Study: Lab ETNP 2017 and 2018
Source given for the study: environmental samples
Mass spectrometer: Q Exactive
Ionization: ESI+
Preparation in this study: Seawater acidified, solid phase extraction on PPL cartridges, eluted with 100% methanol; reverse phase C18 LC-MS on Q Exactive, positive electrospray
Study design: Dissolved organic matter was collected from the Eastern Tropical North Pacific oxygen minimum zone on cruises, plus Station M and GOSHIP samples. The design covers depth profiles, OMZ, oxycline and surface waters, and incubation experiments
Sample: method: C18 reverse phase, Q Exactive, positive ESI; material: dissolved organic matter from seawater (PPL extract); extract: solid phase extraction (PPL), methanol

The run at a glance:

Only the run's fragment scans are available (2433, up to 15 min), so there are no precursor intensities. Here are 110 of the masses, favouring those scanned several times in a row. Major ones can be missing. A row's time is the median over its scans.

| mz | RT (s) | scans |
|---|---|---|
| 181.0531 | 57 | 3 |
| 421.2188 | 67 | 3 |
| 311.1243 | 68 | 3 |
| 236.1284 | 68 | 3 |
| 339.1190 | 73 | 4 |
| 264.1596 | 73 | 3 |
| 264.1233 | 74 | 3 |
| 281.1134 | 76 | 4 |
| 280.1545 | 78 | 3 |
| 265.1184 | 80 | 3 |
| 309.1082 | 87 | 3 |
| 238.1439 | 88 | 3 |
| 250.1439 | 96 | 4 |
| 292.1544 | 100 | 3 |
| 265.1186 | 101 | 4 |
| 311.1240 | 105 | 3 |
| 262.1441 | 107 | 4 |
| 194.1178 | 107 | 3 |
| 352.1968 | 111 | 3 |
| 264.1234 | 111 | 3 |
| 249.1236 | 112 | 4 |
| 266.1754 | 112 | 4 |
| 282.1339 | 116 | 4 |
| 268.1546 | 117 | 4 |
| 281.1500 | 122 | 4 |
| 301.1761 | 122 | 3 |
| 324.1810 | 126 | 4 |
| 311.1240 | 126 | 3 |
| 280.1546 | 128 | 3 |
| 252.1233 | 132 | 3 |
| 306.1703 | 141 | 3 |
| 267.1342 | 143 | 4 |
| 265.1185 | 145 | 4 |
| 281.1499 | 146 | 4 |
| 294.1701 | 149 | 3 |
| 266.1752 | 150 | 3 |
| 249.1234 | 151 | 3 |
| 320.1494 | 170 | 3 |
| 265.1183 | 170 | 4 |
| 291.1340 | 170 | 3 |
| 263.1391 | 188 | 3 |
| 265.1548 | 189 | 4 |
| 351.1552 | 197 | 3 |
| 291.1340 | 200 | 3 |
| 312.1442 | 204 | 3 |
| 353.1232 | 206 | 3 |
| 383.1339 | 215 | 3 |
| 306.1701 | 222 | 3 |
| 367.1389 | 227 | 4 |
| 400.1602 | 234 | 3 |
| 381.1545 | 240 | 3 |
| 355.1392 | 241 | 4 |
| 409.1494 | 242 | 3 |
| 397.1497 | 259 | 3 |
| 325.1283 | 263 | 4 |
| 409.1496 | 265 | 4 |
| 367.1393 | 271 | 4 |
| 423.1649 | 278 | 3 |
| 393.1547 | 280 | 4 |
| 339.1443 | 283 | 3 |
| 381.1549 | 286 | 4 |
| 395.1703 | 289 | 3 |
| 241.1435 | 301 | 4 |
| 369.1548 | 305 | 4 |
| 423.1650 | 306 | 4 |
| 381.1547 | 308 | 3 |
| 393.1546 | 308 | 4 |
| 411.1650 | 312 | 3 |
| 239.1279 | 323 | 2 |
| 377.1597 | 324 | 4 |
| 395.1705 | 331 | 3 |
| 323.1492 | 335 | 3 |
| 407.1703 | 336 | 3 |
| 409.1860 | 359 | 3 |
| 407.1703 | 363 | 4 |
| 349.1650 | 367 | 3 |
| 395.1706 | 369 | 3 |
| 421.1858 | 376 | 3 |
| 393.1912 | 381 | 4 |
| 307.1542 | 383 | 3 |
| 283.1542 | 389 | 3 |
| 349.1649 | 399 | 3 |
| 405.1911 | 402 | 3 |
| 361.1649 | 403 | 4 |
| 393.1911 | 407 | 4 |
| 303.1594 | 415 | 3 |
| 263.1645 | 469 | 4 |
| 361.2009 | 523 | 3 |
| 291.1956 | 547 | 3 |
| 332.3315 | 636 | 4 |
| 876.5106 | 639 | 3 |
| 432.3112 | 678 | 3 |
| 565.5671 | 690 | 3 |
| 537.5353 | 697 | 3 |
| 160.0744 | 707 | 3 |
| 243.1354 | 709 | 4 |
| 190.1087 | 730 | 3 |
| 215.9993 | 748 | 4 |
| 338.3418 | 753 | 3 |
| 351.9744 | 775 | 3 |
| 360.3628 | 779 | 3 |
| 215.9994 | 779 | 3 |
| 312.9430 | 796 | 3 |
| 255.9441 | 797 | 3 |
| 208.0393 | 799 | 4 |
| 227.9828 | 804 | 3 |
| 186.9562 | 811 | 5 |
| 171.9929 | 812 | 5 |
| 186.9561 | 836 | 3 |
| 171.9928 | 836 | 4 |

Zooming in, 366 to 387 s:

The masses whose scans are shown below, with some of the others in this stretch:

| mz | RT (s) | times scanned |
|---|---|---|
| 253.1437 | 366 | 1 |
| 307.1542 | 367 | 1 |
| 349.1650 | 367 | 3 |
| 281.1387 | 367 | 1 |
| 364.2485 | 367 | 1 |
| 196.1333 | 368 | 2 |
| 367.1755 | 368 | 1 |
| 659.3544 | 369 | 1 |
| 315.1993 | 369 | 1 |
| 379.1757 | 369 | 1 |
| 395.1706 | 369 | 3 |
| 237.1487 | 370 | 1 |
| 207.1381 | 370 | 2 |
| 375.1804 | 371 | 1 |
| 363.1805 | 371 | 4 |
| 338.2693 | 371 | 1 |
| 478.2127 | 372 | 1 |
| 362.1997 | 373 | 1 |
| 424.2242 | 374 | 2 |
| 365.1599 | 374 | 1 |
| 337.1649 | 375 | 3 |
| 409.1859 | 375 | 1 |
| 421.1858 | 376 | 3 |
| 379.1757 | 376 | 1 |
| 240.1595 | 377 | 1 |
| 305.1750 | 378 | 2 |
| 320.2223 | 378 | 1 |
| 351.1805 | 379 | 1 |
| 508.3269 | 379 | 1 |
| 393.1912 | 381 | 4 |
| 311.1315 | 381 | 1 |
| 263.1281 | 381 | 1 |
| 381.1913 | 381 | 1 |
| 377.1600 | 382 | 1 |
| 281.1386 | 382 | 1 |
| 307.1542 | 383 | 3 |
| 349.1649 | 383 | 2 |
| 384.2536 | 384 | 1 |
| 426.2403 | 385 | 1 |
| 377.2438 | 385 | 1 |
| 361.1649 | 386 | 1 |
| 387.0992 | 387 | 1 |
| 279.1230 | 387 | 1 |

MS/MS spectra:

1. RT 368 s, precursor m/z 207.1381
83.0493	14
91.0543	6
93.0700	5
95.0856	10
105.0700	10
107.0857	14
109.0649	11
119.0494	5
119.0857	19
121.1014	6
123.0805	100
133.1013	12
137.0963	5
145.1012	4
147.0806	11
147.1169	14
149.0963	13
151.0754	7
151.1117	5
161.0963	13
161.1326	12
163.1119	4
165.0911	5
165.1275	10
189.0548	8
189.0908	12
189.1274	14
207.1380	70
Composition C13H19O2+; not identified further.
Peak assignments:
  207.1380 = precursor
  189.1274 = C13H17O+ loss of H2O
  165.1275 = C11H17O+ loss of C2H2O
  165.0911 = C10H13O2+ loss of C3H6
  163.1119 = C11H15O+ loss of C2H4O
  161.1326 = C12H17+ loss of CH2O2
  161.0963 = C11H13O+ loss of C2H6O
  151.1117 = C10H15O+ loss of C3H4O
  151.0754 = C9H11O2+ loss of C4H8
  149.0963 = C10H13O+ loss of C3H6O
  147.1169 = C11H15+ loss of C2H4O2
  147.0806 = C10H11O+ loss of C3H8O
  137.0963 = C9H13O+ loss of C4H6O
  123.0805 = C8H11O+ loss of C5H8O
  119.0857 = C9H11+ loss of C4H8O2
  119.0494 = C8H7O+ loss of C5H12O
  109.0649 = C7H9O+ loss of C6H10O
  107.0857 = C8H11+ loss of C5H8O2
  105.0700 = C8H9+ loss of C5H10O2
  95.0856 = C7H11+ loss of C6H8O2
  93.0700 = C7H9+ loss of C6H10O2
  91.0543 = C7H7+ loss of C6H12O2
  83.0493 = C5H7O+ loss of C8H12O

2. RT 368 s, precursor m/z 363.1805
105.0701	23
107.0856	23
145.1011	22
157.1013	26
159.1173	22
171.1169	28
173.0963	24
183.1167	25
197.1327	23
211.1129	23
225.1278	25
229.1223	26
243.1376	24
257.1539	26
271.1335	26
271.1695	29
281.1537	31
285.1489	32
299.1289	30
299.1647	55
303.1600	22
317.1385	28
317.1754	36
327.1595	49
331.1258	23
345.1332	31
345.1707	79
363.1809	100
Composition C20H27O6+; not identified further.
Peak assignments:
  363.1809 = precursor
  345.1707 = C20H25O5+ loss of H2O
  327.1595 = C20H23O4+ loss of 2 H2O
  317.1754 = C19H25O4+ loss of CH2O2
  317.1385 = C18H21O5+ loss of C2H6O
  303.1600 = C18H23O4+ loss of C2H4O2
  299.1647 = C19H23O3+ loss of CH2O2 + H2O
  299.1289 = C18H19O4+
  285.1489 = C18H21O3+ loss of C2H6O3
  281.1537 = C19H21O2+
  271.1695 = C18H23O2+ loss of C2H4O4
  271.1335 = C17H19O3+ loss of C3H8O3
  257.1539 = C17H21O2+ loss of C3H6O4
  243.1376 = C16H19O2+ loss of C4H8O4
  229.1223 = C15H17O2+ loss of C5H10O4
  225.1278 = C16H17O+ loss of C4H10O5
  211.1129 = C15H15O+ loss of C5H12O5
  197.1327 = C15H17+ loss of C5H10O6
  183.1167 = C14H15+ loss of C6H12O6
  173.0963 = C12H13O+ loss of C8H14O5
  171.1169 = C13H15+ loss of C7H12O6
  159.1173 = C12H15+
  157.1013 = C12H13+
  107.0856 = C8H11+
  105.0701 = C8H9+

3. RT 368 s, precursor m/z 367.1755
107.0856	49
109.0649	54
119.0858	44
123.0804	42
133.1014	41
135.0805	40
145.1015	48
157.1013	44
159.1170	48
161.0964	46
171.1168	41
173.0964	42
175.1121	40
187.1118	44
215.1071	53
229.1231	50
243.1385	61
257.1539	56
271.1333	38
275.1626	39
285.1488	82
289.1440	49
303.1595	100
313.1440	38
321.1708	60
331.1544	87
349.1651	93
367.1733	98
Likely formula C19H26O7 ([M+H]+, ion C19H27O7+).
Peak assignments:
  367.1733 = precursor
  349.1651 = C19H25O6+ loss of H2O
  331.1544 = C19H23O5+ loss of 2 H2O
  321.1708 = C18H25O5+ loss of CH2O2
  313.1440 = C19H21O4+ loss of 3 H2O
  303.1595 = C18H23O4+ loss of CH2O2 + H2O
  289.1440 = C17H21O4+ loss of C2H6O3
  285.1488 = C18H21O3+
  271.1333 = C17H19O3+
  257.1539 = C17H21O2+ loss of C2H6O5
  243.1385 = C16H19O2+ loss of C3H8O5
  229.1231 = C15H17O2+ loss of C4H10O5
  215.1071 = C14H15O2+ loss of C5H12O5
  187.1118 = C13H15O+ loss of C6H12O6
  175.1121 = C12H15O+ loss of C7H12O6
  173.0964 = C12H13O+ loss of C7H14O6
  171.1168 = C13H15+ loss of C6H12O7
  161.0964 = C11H13O+
  159.1170 = C12H15+
  157.1013 = C12H13+
  135.0805 = C9H11O+
  123.0804 = C8H11O+
  119.0858 = C9H11+
  109.0649 = C7H9O+
  107.0856 = C8H11+

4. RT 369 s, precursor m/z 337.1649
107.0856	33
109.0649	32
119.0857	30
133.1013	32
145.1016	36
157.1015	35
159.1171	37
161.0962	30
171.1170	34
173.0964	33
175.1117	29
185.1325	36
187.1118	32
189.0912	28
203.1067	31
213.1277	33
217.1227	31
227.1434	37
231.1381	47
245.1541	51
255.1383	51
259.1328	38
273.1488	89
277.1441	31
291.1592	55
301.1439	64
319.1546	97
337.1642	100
Likely formula C18H24O6 ([M+H]+, ion C18H25O6+).
Peak assignments:
  337.1642 = precursor
  319.1546 = C18H23O5+ loss of H2O
  301.1439 = C18H21O4+ loss of 2 H2O
  291.1592 = C17H23O4+ loss of CH2O2
  277.1441 = C16H21O4+ loss of C2H4O2
  273.1488 = C17H21O3+ loss of CH2O2 + H2O
  259.1328 = C16H19O3+ loss of C2H6O3
  255.1383 = C17H19O2+
  245.1541 = C16H21O2+ loss of C2H4O4
  231.1381 = C15H19O2+ loss of C3H6O4
  227.1434 = C16H19O+ loss of C2H6O5
  217.1227 = C14H17O2+ loss of C4H8O4
  213.1277 = C15H17O+ loss of C3H8O5
  203.1067 = C13H15O2+ loss of C5H10O4
  189.0912 = C12H13O2+ loss of C6H12O4
  187.1118 = C13H15O+ loss of C5H10O5
  185.1325 = C14H17+ loss of C4H8O6
  175.1117 = C12H15O+ loss of C6H10O5
  173.0964 = C12H13O+ loss of C6H12O5
  171.1170 = C13H15+ loss of C5H10O6
  161.0962 = C11H13O+ loss of C7H12O5
  159.1171 = C12H15+ loss of C6H10O6
  157.1015 = C12H13+ loss of C6H12O6
  119.0857 = C9H11+
  109.0649 = C7H9O+
  107.0856 = C8H11+

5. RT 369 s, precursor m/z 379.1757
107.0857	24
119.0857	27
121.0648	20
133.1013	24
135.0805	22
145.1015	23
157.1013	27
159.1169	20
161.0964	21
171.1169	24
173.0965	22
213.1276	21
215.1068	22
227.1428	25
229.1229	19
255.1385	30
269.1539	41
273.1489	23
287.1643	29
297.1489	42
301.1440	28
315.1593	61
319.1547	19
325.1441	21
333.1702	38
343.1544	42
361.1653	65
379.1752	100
Likely formula C20H26O7 ([M+H]+, ion C20H27O7+).
Peak assignments:
  379.1752 = precursor
  361.1653 = C20H25O6+ loss of H2O
  343.1544 = C20H23O5+ loss of 2 H2O
  333.1702 = C19H25O5+ loss of CH2O2
  325.1441 = C20H21O4+ loss of 3 H2O
  319.1547 = C18H23O5+ loss of C2H4O2
  315.1593 = C19H23O4+ loss of CH2O2 + H2O
  301.1440 = C18H21O4+ loss of C2H6O3
  297.1489 = C19H21O3+
  287.1643 = C18H23O3+ loss of C2H4O4
  273.1489 = C17H21O3+ loss of C3H6O4
  269.1539 = C18H21O2+ loss of C2H6O5
  255.1385 = C17H19O2+ loss of C3H8O5
  229.1229 = C15H17O2+ loss of C5H10O5
  227.1428 = C16H19O+ loss of C4H8O6
  215.1068 = C14H15O2+ loss of C6H12O5
  213.1276 = C15H17O+ loss of C5H10O6
  173.0965 = C12H13O+
  171.1169 = C13H15+
  161.0964 = C11H13O+
  159.1169 = C12H15+
  157.1013 = C12H13+
  135.0805 = C9H11O+
  121.0648 = C8H9O+
  119.0857 = C9H11+
  107.0857 = C8H11+

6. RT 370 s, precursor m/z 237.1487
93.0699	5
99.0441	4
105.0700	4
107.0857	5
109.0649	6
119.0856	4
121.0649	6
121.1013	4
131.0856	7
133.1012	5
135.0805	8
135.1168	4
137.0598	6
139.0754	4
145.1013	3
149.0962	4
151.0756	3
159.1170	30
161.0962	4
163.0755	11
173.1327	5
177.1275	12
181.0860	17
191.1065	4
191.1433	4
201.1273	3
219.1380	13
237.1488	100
Likely formula C14H20O3 ([M+H]+, ion C14H21O3+).
Peak assignments:
  237.1488 = precursor
  219.1380 = C14H19O2+ loss of H2O
  201.1273 = C14H17O+ loss of 2 H2O
  191.1433 = C13H19O+ loss of CH2O2
  191.1065 = C12H15O2+ loss of C2H6O
  181.0860 = C10H13O3+ loss of C4H8
  177.1275 = C12H17O+ loss of C2H4O2
  173.1327 = C13H17+ loss of CH2O2 + H2O
  163.0755 = C10H11O2+ loss of C4H10O
  161.0962 = C11H13O+ loss of C3H8O2
  159.1170 = C12H15+ loss of C2H6O3
  151.0756 = C9H11O2+ loss of C5H10O
  149.0962 = C10H13O+ loss of C4H8O2
  139.0754 = C8H11O2+ loss of C6H10O
  137.0598 = C8H9O2+ loss of C6H12O
  135.1168 = C10H15+ loss of C4H6O3
  135.0805 = C9H11O+ loss of C5H10O2
  131.0856 = C10H11+ loss of C4H10O3
  121.0649 = C8H9O+ loss of C6H12O2
  119.0856 = C9H11+ loss of C5H10O3
  109.0649 = C7H9O+ loss of C7H12O2
  107.0857 = C8H11+ loss of C6H10O3
  105.0700 = C8H9+ loss of C6H12O3
  99.0441 = C5H7O2+ loss of C9H14O
  93.0699 = C7H9+ loss of C7H12O3

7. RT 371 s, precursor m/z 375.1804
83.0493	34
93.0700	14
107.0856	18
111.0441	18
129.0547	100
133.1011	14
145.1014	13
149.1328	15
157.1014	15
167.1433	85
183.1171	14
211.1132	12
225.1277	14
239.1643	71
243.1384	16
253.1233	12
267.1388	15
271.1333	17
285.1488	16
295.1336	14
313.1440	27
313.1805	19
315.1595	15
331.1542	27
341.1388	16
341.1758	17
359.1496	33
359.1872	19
Composition C21H27O6+; not identified further.
Peak assignments:
  359.1496 = C20H23O6+ loss of CH4
  341.1388 = C20H21O5+
  331.1542 = C19H23O5+ loss of C2H4O
  315.1595 = C19H23O4+ loss of C2H4O2
  313.1805 = C20H25O3+ loss of CH2O3
  313.1440 = C19H21O4+ loss of C2H6O2
  295.1336 = C19H19O3+
  285.1488 = C18H21O3+ loss of C3H6O3
  271.1333 = C17H19O3+ loss of C4H8O3
  267.1388 = C18H19O2+ loss of C3H8O4
  253.1233 = C17H17O2+ loss of C4H10O4
  243.1384 = C16H19O2+ loss of C5H8O4
  239.1643 = C14H23O3+ loss of C7H4O3
  225.1277 = C16H17O+ loss of C5H10O5
  183.1171 = C14H15+ loss of C7H12O6
  167.1433 = C11H19O+
  157.1014 = C12H13+
  149.1328 = C11H17+
  129.0547 = C6H9O3+
  111.0441 = C6H7O2+
  107.0856 = C8H11+
  93.0700 = C7H9+
  83.0493 = C5H7O+

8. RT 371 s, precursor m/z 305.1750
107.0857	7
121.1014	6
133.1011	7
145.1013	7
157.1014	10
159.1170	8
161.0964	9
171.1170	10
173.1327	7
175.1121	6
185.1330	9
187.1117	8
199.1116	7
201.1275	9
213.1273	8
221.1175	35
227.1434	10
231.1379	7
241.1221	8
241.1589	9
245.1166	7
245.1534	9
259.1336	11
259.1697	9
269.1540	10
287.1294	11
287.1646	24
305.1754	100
Composition C18H25O4+; not identified further.
Peak assignments:
  305.1754 = precursor
  287.1646 = C18H23O3+ loss of H2O
  269.1540 = C18H21O2+ loss of 2 H2O
  259.1697 = C17H23O2+ loss of CH2O2
  259.1336 = C16H19O3+ loss of C2H6O
  245.1534 = C16H21O2+ loss of C2H4O2
  245.1166 = C15H17O3+ loss of C3H8O
  241.1589 = C17H21O+ loss of CH2O2 + H2O
  241.1221 = C16H17O2+
  231.1379 = C15H19O2+ loss of C3H6O2
  227.1434 = C16H19O+ loss of C2H6O3
  221.1175 = C13H17O3+ loss of C5H8O
  213.1273 = C15H17O+ loss of C3H8O3
  201.1275 = C14H17O+ loss of C4H8O3
  199.1116 = C14H15O+ loss of C4H10O3
  187.1117 = C13H15O+ loss of C5H10O3
  185.1330 = C14H17+ loss of C4H8O4
  175.1121 = C12H15O+ loss of C6H10O3
  173.1327 = C13H17+ loss of C5H8O4
  171.1170 = C13H15+ loss of C5H10O4
  161.0964 = C11H13O+ loss of C7H12O3
  159.1170 = C12H15+ loss of C6H10O4
  157.1014 = C12H13+ loss of C6H12O4
  107.0857 = C8H11+ loss of C10H14O4

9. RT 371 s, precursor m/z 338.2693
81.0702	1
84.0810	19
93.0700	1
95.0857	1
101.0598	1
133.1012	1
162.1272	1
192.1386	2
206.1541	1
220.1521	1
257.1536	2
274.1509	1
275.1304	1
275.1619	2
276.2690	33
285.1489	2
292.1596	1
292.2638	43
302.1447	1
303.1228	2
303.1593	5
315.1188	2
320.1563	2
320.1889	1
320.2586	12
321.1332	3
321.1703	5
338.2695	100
Composition C20H36NO3+; not identified further.
Peak assignments:
  338.2695 = precursor
  320.2586 = C20H34NO2+ loss of H2O
  292.2638 = C19H34NO+ loss of CH2O2
  276.2690 = C19H34N+ loss of CH2O3
  192.1386 = C12H18NO+ loss of C8H18O2
  84.0810 = C5H10N+

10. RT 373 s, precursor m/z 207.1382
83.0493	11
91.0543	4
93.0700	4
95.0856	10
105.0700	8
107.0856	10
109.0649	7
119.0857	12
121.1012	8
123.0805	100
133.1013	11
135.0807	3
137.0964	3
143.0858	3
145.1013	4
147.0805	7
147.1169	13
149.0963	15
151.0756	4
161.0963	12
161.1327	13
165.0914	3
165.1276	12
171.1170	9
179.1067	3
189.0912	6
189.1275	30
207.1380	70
Composition C13H19O2+; not identified further.
Possible structures for C13H18O2 [M+H]+ (probability):
  4-Oxo-b-ionone, CC(=O)C=CC1=C(C)C(=O)CCC1(C)C (0.08)
  3,5,5-trimethyl-4-[(E)-3-oxobut-1-enyl]cyclohex-2-en-1-one, CC(=O)C=CC1C(C)=CC(=O)CC1(C)C (0.05)
  CC1=CCC2(O1)C(C)=CC(=O)CC2(C)C (0.05)
  something else (0.82)
Peak assignments:
  207.1380 = precursor
  189.1275 = C13H17O+ loss of H2O
  171.1170 = C13H15+ loss of 2 H2O
  165.1276 = C11H17O+ loss of C2H2O
  161.1327 = C12H17+ loss of CH2O2
  161.0963 = C11H13O+ loss of C2H6O
  151.0756 = C9H11O2+ loss of C4H8
  149.0963 = C10H13O+ loss of C3H6O
  147.1169 = C11H15+ loss of C2H4O2
  147.0805 = C10H11O+ loss of C3H8O
  123.0805 = C8H11O+ loss of C5H8O
  119.0857 = C9H11+ loss of C4H8O2
  109.0649 = C7H9O+ loss of C6H10O
  107.0856 = C8H11+ loss of C5H8O2
  105.0700 = C8H9+ loss of C5H10O2
  95.0856 = C7H11+ loss of C6H8O2
  93.0700 = C7H9+ loss of C6H10O2
  91.0543 = C7H7+ loss of C6H12O2
  83.0493 = C5H7O+ loss of C8H12O

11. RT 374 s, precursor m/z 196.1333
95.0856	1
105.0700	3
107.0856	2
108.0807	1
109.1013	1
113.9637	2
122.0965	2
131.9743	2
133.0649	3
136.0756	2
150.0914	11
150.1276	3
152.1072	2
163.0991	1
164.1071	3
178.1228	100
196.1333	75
Composition C11H18NO2+; not identified further.
Peak assignments:
  196.1333 = precursor
  178.1228 = C11H16NO+ loss of H2O
  150.0914 = C9H12NO+ loss of C2H6O

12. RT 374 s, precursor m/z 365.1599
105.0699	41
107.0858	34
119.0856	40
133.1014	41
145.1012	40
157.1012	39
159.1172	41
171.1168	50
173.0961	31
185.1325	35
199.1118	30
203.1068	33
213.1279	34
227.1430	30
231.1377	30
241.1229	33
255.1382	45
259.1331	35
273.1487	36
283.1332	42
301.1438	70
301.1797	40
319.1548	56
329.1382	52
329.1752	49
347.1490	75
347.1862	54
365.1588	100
Likely formula C19H24O7 ([M+H]+, ion C19H25O7+).
Peak assignments:
  365.1588 = precursor
  347.1490 = C19H23O6+ loss of H2O
  329.1382 = C19H21O5+ loss of 2 H2O
  319.1548 = C18H23O5+ loss of CH2O2
  301.1438 = C18H21O4+ loss of CH2O2 + H2O
  283.1332 = C18H19O3+
  273.1487 = C17H21O3+ loss of C2H4O4
  259.1331 = C16H19O3+ loss of C3H6O4
  255.1382 = C17H19O2+ loss of C2H6O5
  241.1229 = C16H17O2+ loss of C3H8O5
  231.1377 = C15H19O2+ loss of C4H6O5
  227.1430 = C16H19O+ loss of C3H6O6
  213.1279 = C15H17O+ loss of C4H8O6
  203.1068 = C13H15O2+ loss of C6H10O5
  199.1118 = C14H15O+ loss of C5H10O6
  185.1325 = C14H17+ loss of C5H8O7
  173.0961 = C12H13O+ loss of C7H12O6
  171.1168 = C13H15+ loss of C6H10O7
  159.1172 = C12H15+
  157.1012 = C12H13+
  119.0856 = C9H11+
  107.0858 = C8H11+
  105.0699 = C8H9+

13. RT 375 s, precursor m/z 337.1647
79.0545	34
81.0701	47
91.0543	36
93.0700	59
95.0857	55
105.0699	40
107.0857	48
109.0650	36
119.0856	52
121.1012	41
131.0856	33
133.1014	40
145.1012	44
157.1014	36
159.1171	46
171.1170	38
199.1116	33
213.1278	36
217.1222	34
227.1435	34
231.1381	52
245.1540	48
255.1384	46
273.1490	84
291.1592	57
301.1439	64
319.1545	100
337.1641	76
Likely formula C18H24O6 ([M+H]+, ion C18H25O6+).
Peak assignments:
  337.1641 = precursor
  319.1545 = C18H23O5+ loss of H2O
  301.1439 = C18H21O4+ loss of 2 H2O
  291.1592 = C17H23O4+ loss of CH2O2
  273.1490 = C17H21O3+ loss of CH2O2 + H2O
  255.1384 = C17H19O2+
  245.1540 = C16H21O2+ loss of C2H4O4
  231.1381 = C15H19O2+ loss of C3H6O4
  227.1435 = C16H19O+ loss of C2H6O5
  217.1222 = C14H17O2+ loss of C4H8O4
  213.1278 = C15H17O+ loss of C3H8O5
  199.1116 = C14H15O+ loss of C4H10O5
  171.1170 = C13H15+ loss of C5H10O6
  159.1171 = C12H15+ loss of C6H10O6
  157.1014 = C12H13+ loss of C6H12O6
  131.0856 = C10H11+
  119.0856 = C9H11+
  109.0650 = C7H9O+
  107.0857 = C8H11+
  105.0699 = C8H9+
  95.0857 = C7H11+
  93.0700 = C7H9+
  91.0543 = C7H7+
  81.0701 = C6H9+
  79.0545 = C6H7+

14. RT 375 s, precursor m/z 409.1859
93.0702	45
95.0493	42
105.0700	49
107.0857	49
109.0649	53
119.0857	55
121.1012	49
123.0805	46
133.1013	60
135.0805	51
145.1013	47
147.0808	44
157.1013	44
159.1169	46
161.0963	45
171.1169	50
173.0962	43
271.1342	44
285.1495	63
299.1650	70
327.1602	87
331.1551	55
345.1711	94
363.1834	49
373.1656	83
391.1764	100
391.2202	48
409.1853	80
Likely formula C21H28O8 ([M+H]+, ion C21H29O8+). Likely class: Prenol lipids.
Peak assignments:
  409.1853 = precursor
  391.1764 = C21H27O7+ loss of H2O
  373.1656 = C21H25O6+ loss of 2 H2O
  345.1711 = C20H25O5+ loss of CH2O2 + H2O
  331.1551 = C19H23O5+ loss of C2H6O3
  327.1602 = C20H23O4+
  299.1650 = C19H23O3+ loss of C2H6O5
  285.1495 = C18H21O3+ loss of C3H8O5
  173.0962 = C12H13O+
  171.1169 = C13H15+
  161.0963 = C11H13O+
  159.1169 = C12H15+
  157.1013 = C12H13+
  147.0808 = C10H11O+
  135.0805 = C9H11O+
  123.0805 = C8H11O+
  119.0857 = C9H11+
  109.0649 = C7H9O+
  107.0857 = C8H11+
  105.0700 = C8H9+
  95.0493 = C6H7O+
  93.0702 = C7H9+

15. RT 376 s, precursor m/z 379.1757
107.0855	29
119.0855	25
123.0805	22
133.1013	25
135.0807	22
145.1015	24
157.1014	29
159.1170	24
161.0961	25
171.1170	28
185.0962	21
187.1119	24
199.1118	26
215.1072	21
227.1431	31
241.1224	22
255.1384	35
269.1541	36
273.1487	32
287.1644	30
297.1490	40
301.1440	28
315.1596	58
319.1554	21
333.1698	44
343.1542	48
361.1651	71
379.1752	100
Likely formula C20H26O7 ([M+H]+, ion C20H27O7+).
Peak assignments:
  379.1752 = precursor
  361.1651 = C20H25O6+ loss of H2O
  343.1542 = C20H23O5+ loss of 2 H2O
  333.1698 = C19H25O5+ loss of CH2O2
  319.1554 = C18H23O5+ loss of C2H4O2
  315.1596 = C19H23O4+ loss of CH2O2 + H2O
  301.1440 = C18H21O4+ loss of C2H6O3
  297.1490 = C19H21O3+
  287.1644 = C18H23O3+ loss of C2H4O4
  273.1487 = C17H21O3+ loss of C3H6O4
  269.1541 = C18H21O2+ loss of C2H6O5
  255.1384 = C17H19O2+ loss of C3H8O5
  241.1224 = C16H17O2+ loss of C4H10O5
  227.1431 = C16H19O+ loss of C4H8O6
  215.1072 = C14H15O2+ loss of C6H12O5
  199.1118 = C14H15O+ loss of C6H12O6
  187.1119 = C13H15O+ loss of C7H12O6
  185.0962 = C13H13O+ loss of C7H14O6
  171.1170 = C13H15+
  161.0961 = C11H13O+
  159.1170 = C12H15+
  157.1014 = C12H13+
  135.0807 = C9H11O+
  123.0805 = C8H11O+
  119.0855 = C9H11+
  107.0855 = C8H11+

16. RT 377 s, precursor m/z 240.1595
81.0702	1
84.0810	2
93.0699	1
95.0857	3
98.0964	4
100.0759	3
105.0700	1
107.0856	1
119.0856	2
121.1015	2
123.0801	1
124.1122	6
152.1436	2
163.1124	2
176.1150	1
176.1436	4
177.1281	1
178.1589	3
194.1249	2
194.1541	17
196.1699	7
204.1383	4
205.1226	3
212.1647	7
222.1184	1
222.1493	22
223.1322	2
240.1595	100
Composition C13H22NO3+; not identified further.
Peak assignments:
  240.1595 = precursor
  223.1322 = C13H19O3+ loss of NH3
  222.1493 = C13H20NO2+ loss of H2O
  212.1647 = C12H22NO2+ loss of CO
  205.1226 = C13H17O2+ loss of H2O + NH3
  204.1383 = C13H18NO+ loss of 2 H2O
  196.1699 = C12H22NO+ loss of CO2
  194.1541 = C12H20NO+ loss of CH2O2
  178.1589 = C12H20N+ loss of CH2O3
  177.1281 = C12H17O+ loss of CH5NO2
  176.1436 = C12H18N+ loss of CH2O2 + H2O
  163.1124 = C11H15O+ loss of C2H7NO2
  152.1436 = C10H18N+ loss of C3H4O3
  124.1122 = C8H14N+ loss of C5H8O3
  123.0801 = C8H11O+ loss of C5H11NO2
  119.0856 = C9H11+ loss of C4H11NO3
  107.0856 = C8H11+ loss of C5H11NO3
  105.0700 = C8H9+ loss of C5H13NO3
  100.0759 = C5H10NO+ loss of C8H12O2
  98.0964 = C6H12N+ loss of C7H10O3
  95.0857 = C7H11+ loss of C6H11NO3
  93.0699 = C7H9+ loss of C6H13NO3
  84.0810 = C5H10N+ loss of C8H12O3
  81.0702 = C6H9+ loss of C7H13NO3

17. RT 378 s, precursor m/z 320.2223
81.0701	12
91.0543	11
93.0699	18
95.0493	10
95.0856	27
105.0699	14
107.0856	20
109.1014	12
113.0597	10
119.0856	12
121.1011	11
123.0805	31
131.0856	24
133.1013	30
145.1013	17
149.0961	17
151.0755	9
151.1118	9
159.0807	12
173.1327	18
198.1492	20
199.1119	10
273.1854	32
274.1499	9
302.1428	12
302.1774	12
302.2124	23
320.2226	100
Composition C19H30NO3+; not identified further.
Peak assignments:
  320.2226 = precursor
  302.2124 = C19H28NO2+ loss of H2O
  273.1854 = C18H25O2+ loss of CH5NO
  198.1492 = C11H20NO2+ loss of C8H10O
  173.1327 = C13H17+ loss of C6H13NO3
  159.0807 = C11H11O+ loss of C8H19NO2
  151.1118 = C10H15O+ loss of C9H15NO2
  151.0755 = C9H11O2+ loss of C10H19NO
  149.0961 = C10H13O+ loss of C9H17NO2
  131.0856 = C10H11+ loss of C9H19NO3
  123.0805 = C8H11O+ loss of C11H19NO2
  119.0856 = C9H11+
  113.0597 = C6H9O2+
  109.1014 = C8H13+
  107.0856 = C8H11+
  105.0699 = C8H9+
  95.0856 = C7H11+
  95.0493 = C6H7O+
  93.0699 = C7H9+
  91.0543 = C7H7+
  81.0701 = C6H9+

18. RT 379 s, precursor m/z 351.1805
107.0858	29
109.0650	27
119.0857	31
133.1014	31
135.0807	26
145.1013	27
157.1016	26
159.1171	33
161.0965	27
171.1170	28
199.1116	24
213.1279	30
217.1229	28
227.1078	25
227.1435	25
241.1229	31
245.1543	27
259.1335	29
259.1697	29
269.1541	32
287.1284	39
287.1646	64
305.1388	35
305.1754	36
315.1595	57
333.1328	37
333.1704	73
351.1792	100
Likely formula C19H26O6 ([M+H]+, ion C19H27O6+).
Peak assignments:
  351.1792 = precursor
  333.1704 = C19H25O5+ loss of H2O
  315.1595 = C19H23O4+ loss of 2 H2O
  305.1754 = C18H25O4+ loss of CH2O2
  305.1388 = C17H21O5+ loss of C2H6O
  287.1646 = C18H23O3+ loss of CH2O2 + H2O
  287.1284 = C17H19O4+
  269.1541 = C18H21O2+
  259.1697 = C17H23O2+ loss of C2H4O4
  259.1335 = C16H19O3+ loss of C3H8O3
  245.1543 = C16H21O2+ loss of C3H6O4
  241.1229 = C16H17O2+
  227.1435 = C16H19O+ loss of C3H8O5
  217.1229 = C14H17O2+ loss of C5H10O4
  213.1279 = C15H17O+ loss of C4H10O5
  199.1116 = C14H15O+ loss of C5H12O5
  171.1170 = C13H15+ loss of C6H12O6
  161.0965 = C11H13O+ loss of C8H14O5
  159.1171 = C12H15+ loss of C7H12O6
  157.1016 = C12H13+ loss of C7H14O6
  135.0807 = C9H11O+
  119.0857 = C9H11+
  109.0650 = C7H9O+
  107.0858 = C8H11+

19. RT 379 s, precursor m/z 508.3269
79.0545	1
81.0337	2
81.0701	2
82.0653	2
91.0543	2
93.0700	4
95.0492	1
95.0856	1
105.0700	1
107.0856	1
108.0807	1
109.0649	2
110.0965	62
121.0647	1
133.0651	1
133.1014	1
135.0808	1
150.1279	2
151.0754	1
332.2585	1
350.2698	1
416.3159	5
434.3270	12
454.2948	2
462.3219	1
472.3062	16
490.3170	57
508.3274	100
Composition C28H46NO7+; not identified further.
Peak assignments:
  508.3274 = precursor
  490.3170 = C28H44NO6+ loss of H2O
  472.3062 = C28H42NO5+ loss of 2 H2O
  434.3270 = C26H44NO4+ loss of C2H2O3
  416.3159 = C26H42NO3+ loss of C2H4O4
  110.0965 = C7H12N+
  93.0700 = C7H9+

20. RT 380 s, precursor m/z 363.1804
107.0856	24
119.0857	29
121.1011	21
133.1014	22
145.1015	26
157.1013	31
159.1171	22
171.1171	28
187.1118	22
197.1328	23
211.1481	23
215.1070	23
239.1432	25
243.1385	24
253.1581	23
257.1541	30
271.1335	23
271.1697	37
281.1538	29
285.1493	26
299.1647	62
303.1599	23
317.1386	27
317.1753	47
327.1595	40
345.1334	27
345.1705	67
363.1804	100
Composition C20H27O6+; not identified further.
Peak assignments:
  363.1804 = precursor
  345.1705 = C20H25O5+ loss of H2O
  327.1595 = C20H23O4+ loss of 2 H2O
  317.1753 = C19H25O4+ loss of CH2O2
  317.1386 = C18H21O5+ loss of C2H6O
  303.1599 = C18H23O4+ loss of C2H4O2
  299.1647 = C19H23O3+ loss of CH2O2 + H2O
  285.1493 = C18H21O3+ loss of C2H6O3
  281.1538 = C19H21O2+
  271.1697 = C18H23O2+ loss of C2H4O4
  271.1335 = C17H19O3+ loss of C3H8O3
  257.1541 = C17H21O2+ loss of C3H6O4
  253.1581 = C18H21O+ loss of C2H6O5
  243.1385 = C16H19O2+ loss of C4H8O4
  239.1432 = C17H19O+ loss of C3H8O5
  215.1070 = C14H15O2+ loss of C6H12O4
  211.1481 = C16H19+ loss of C4H8O6
  197.1328 = C15H17+ loss of C5H10O6
  187.1118 = C13H15O+ loss of C7H12O5
  171.1171 = C13H15+ loss of C7H12O6
  159.1171 = C12H15+
  157.1013 = C12H13+
  119.0857 = C9H11+
  107.0856 = C8H11+

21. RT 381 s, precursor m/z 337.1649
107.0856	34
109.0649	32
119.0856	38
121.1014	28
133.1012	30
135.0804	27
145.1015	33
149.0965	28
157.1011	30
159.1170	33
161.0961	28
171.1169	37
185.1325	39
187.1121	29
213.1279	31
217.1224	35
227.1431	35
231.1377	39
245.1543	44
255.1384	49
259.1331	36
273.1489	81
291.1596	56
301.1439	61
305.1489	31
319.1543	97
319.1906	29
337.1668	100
Likely formula C18H24O6 ([M+H]+, ion C18H25O6+).
Peak assignments:
  337.1668 = precursor
  319.1543 = C18H23O5+ loss of H2O
  301.1439 = C18H21O4+ loss of 2 H2O
  291.1596 = C17H23O4+ loss of CH2O2
  273.1489 = C17H21O3+ loss of CH2O2 + H2O
  259.1331 = C16H19O3+ loss of C2H6O3
  255.1384 = C17H19O2+
  245.1543 = C16H21O2+ loss of C2H4O4
  231.1377 = C15H19O2+ loss of C3H6O4
  227.1431 = C16H19O+ loss of C2H6O5
  217.1224 = C14H17O2+ loss of C4H8O4
  213.1279 = C15H17O+ loss of C3H8O5
  187.1121 = C13H15O+ loss of C5H10O5
  185.1325 = C14H17+ loss of C4H8O6
  171.1169 = C13H15+ loss of C5H10O6
  161.0961 = C11H13O+ loss of C7H12O5
  159.1170 = C12H15+ loss of C6H10O6
  157.1011 = C12H13+ loss of C6H12O6
  149.0965 = C10H13O+ loss of C8H12O5
  135.0804 = C9H11O+
  119.0856 = C9H11+
  109.0649 = C7H9O+
  107.0856 = C8H11+

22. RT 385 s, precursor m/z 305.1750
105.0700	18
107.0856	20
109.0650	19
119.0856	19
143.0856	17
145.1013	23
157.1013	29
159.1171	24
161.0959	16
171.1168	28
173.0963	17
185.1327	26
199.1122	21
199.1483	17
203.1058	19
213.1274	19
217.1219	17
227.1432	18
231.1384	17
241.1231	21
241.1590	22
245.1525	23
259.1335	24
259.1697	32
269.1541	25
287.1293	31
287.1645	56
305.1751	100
Composition C18H25O4+; not identified further.
Peak assignments:
  305.1751 = precursor
  287.1645 = C18H23O3+ loss of H2O
  269.1541 = C18H21O2+ loss of 2 H2O
  259.1697 = C17H23O2+ loss of CH2O2
  259.1335 = C16H19O3+ loss of C2H6O
  241.1590 = C17H21O+ loss of CH2O2 + H2O
  241.1231 = C16H17O2+
  231.1384 = C15H19O2+ loss of C3H6O2
  227.1432 = C16H19O+ loss of C2H6O3
  217.1219 = C14H17O2+ loss of C4H8O2
  213.1274 = C15H17O+ loss of C3H8O3
  199.1483 = C15H19+ loss of C3H6O4
  199.1122 = C14H15O+ loss of C4H10O3
  185.1327 = C14H17+ loss of C4H8O4
  173.0963 = C12H13O+ loss of C6H12O3
  171.1168 = C13H15+ loss of C5H10O4
  161.0959 = C11H13O+ loss of C7H12O3
  159.1171 = C12H15+ loss of C6H10O4
  157.1013 = C12H13+ loss of C6H12O4
  143.0856 = C11H11+ loss of C7H14O4
  119.0856 = C9H11+ loss of C9H14O4
  109.0650 = C7H9O+ loss of C11H16O3
  107.0856 = C8H11+ loss of C10H14O4
  105.0700 = C8H9+

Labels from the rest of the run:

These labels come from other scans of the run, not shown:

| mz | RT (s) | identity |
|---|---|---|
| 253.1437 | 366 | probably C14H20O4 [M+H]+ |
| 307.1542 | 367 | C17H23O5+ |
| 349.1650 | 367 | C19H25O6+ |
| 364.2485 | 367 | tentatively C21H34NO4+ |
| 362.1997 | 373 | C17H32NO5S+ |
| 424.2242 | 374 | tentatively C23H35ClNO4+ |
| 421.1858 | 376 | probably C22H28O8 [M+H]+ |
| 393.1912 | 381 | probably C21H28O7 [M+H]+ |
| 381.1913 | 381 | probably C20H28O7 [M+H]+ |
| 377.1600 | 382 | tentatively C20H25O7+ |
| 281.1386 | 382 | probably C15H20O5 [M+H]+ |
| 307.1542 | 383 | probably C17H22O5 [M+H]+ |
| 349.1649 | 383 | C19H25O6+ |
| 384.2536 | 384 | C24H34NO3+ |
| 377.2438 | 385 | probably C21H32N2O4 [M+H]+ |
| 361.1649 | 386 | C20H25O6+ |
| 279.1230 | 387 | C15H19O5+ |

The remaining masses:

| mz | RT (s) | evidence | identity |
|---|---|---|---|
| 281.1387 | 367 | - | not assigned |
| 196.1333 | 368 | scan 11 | C11H18NO2+ |
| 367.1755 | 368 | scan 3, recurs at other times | probably C19H26O7 [M+H]+ (perhaps background, or a peak's tail) |
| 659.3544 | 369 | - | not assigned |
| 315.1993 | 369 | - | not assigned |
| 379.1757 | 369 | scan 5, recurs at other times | probably C20H26O7 [M+H]+ (perhaps background, or a peak's tail) |
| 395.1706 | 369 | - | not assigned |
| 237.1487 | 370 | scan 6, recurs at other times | probably C14H20O3 [M+H]+ (perhaps background, or a peak's tail) |
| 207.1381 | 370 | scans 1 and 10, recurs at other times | C13H19O2+ (perhaps background, or a peak's tail) |
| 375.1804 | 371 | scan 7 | C21H27O6+ |
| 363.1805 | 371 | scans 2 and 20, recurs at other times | C20H27O6+ (perhaps background, or a peak's tail) |
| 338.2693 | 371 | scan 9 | C20H36NO3+ |
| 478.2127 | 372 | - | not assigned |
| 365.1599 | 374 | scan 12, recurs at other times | probably C19H24O7 [M+H]+ (perhaps background, or a peak's tail) |
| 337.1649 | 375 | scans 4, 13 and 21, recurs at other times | probably C18H24O6 [M+H]+ (perhaps background, or a peak's tail) |
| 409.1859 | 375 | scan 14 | probably C21H28O8 [M+H]+ |
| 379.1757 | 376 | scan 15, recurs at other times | probably C20H26O7 [M+H]+ (perhaps background, or a peak's tail) |
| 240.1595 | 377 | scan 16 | C13H22NO3+ |
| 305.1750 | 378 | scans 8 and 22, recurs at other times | C18H25O4+ (perhaps background, or a peak's tail) |
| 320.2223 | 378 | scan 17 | C19H30NO3+ |
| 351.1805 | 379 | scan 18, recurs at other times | probably C19H26O6 [M+H]+ (perhaps background, or a peak's tail) |
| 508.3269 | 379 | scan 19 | C28H46NO7+ |
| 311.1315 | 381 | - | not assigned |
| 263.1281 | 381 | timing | probably [M+H-H2O]+ of the molecule that gives 281.1386 (C15H20O5) |
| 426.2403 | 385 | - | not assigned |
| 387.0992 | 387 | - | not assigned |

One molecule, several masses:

- At 382 s, 2 masses probably come from one molecule, C15H20O5: 281.1386 [M+H]+ and 263.1281 [M+H-H2O]+.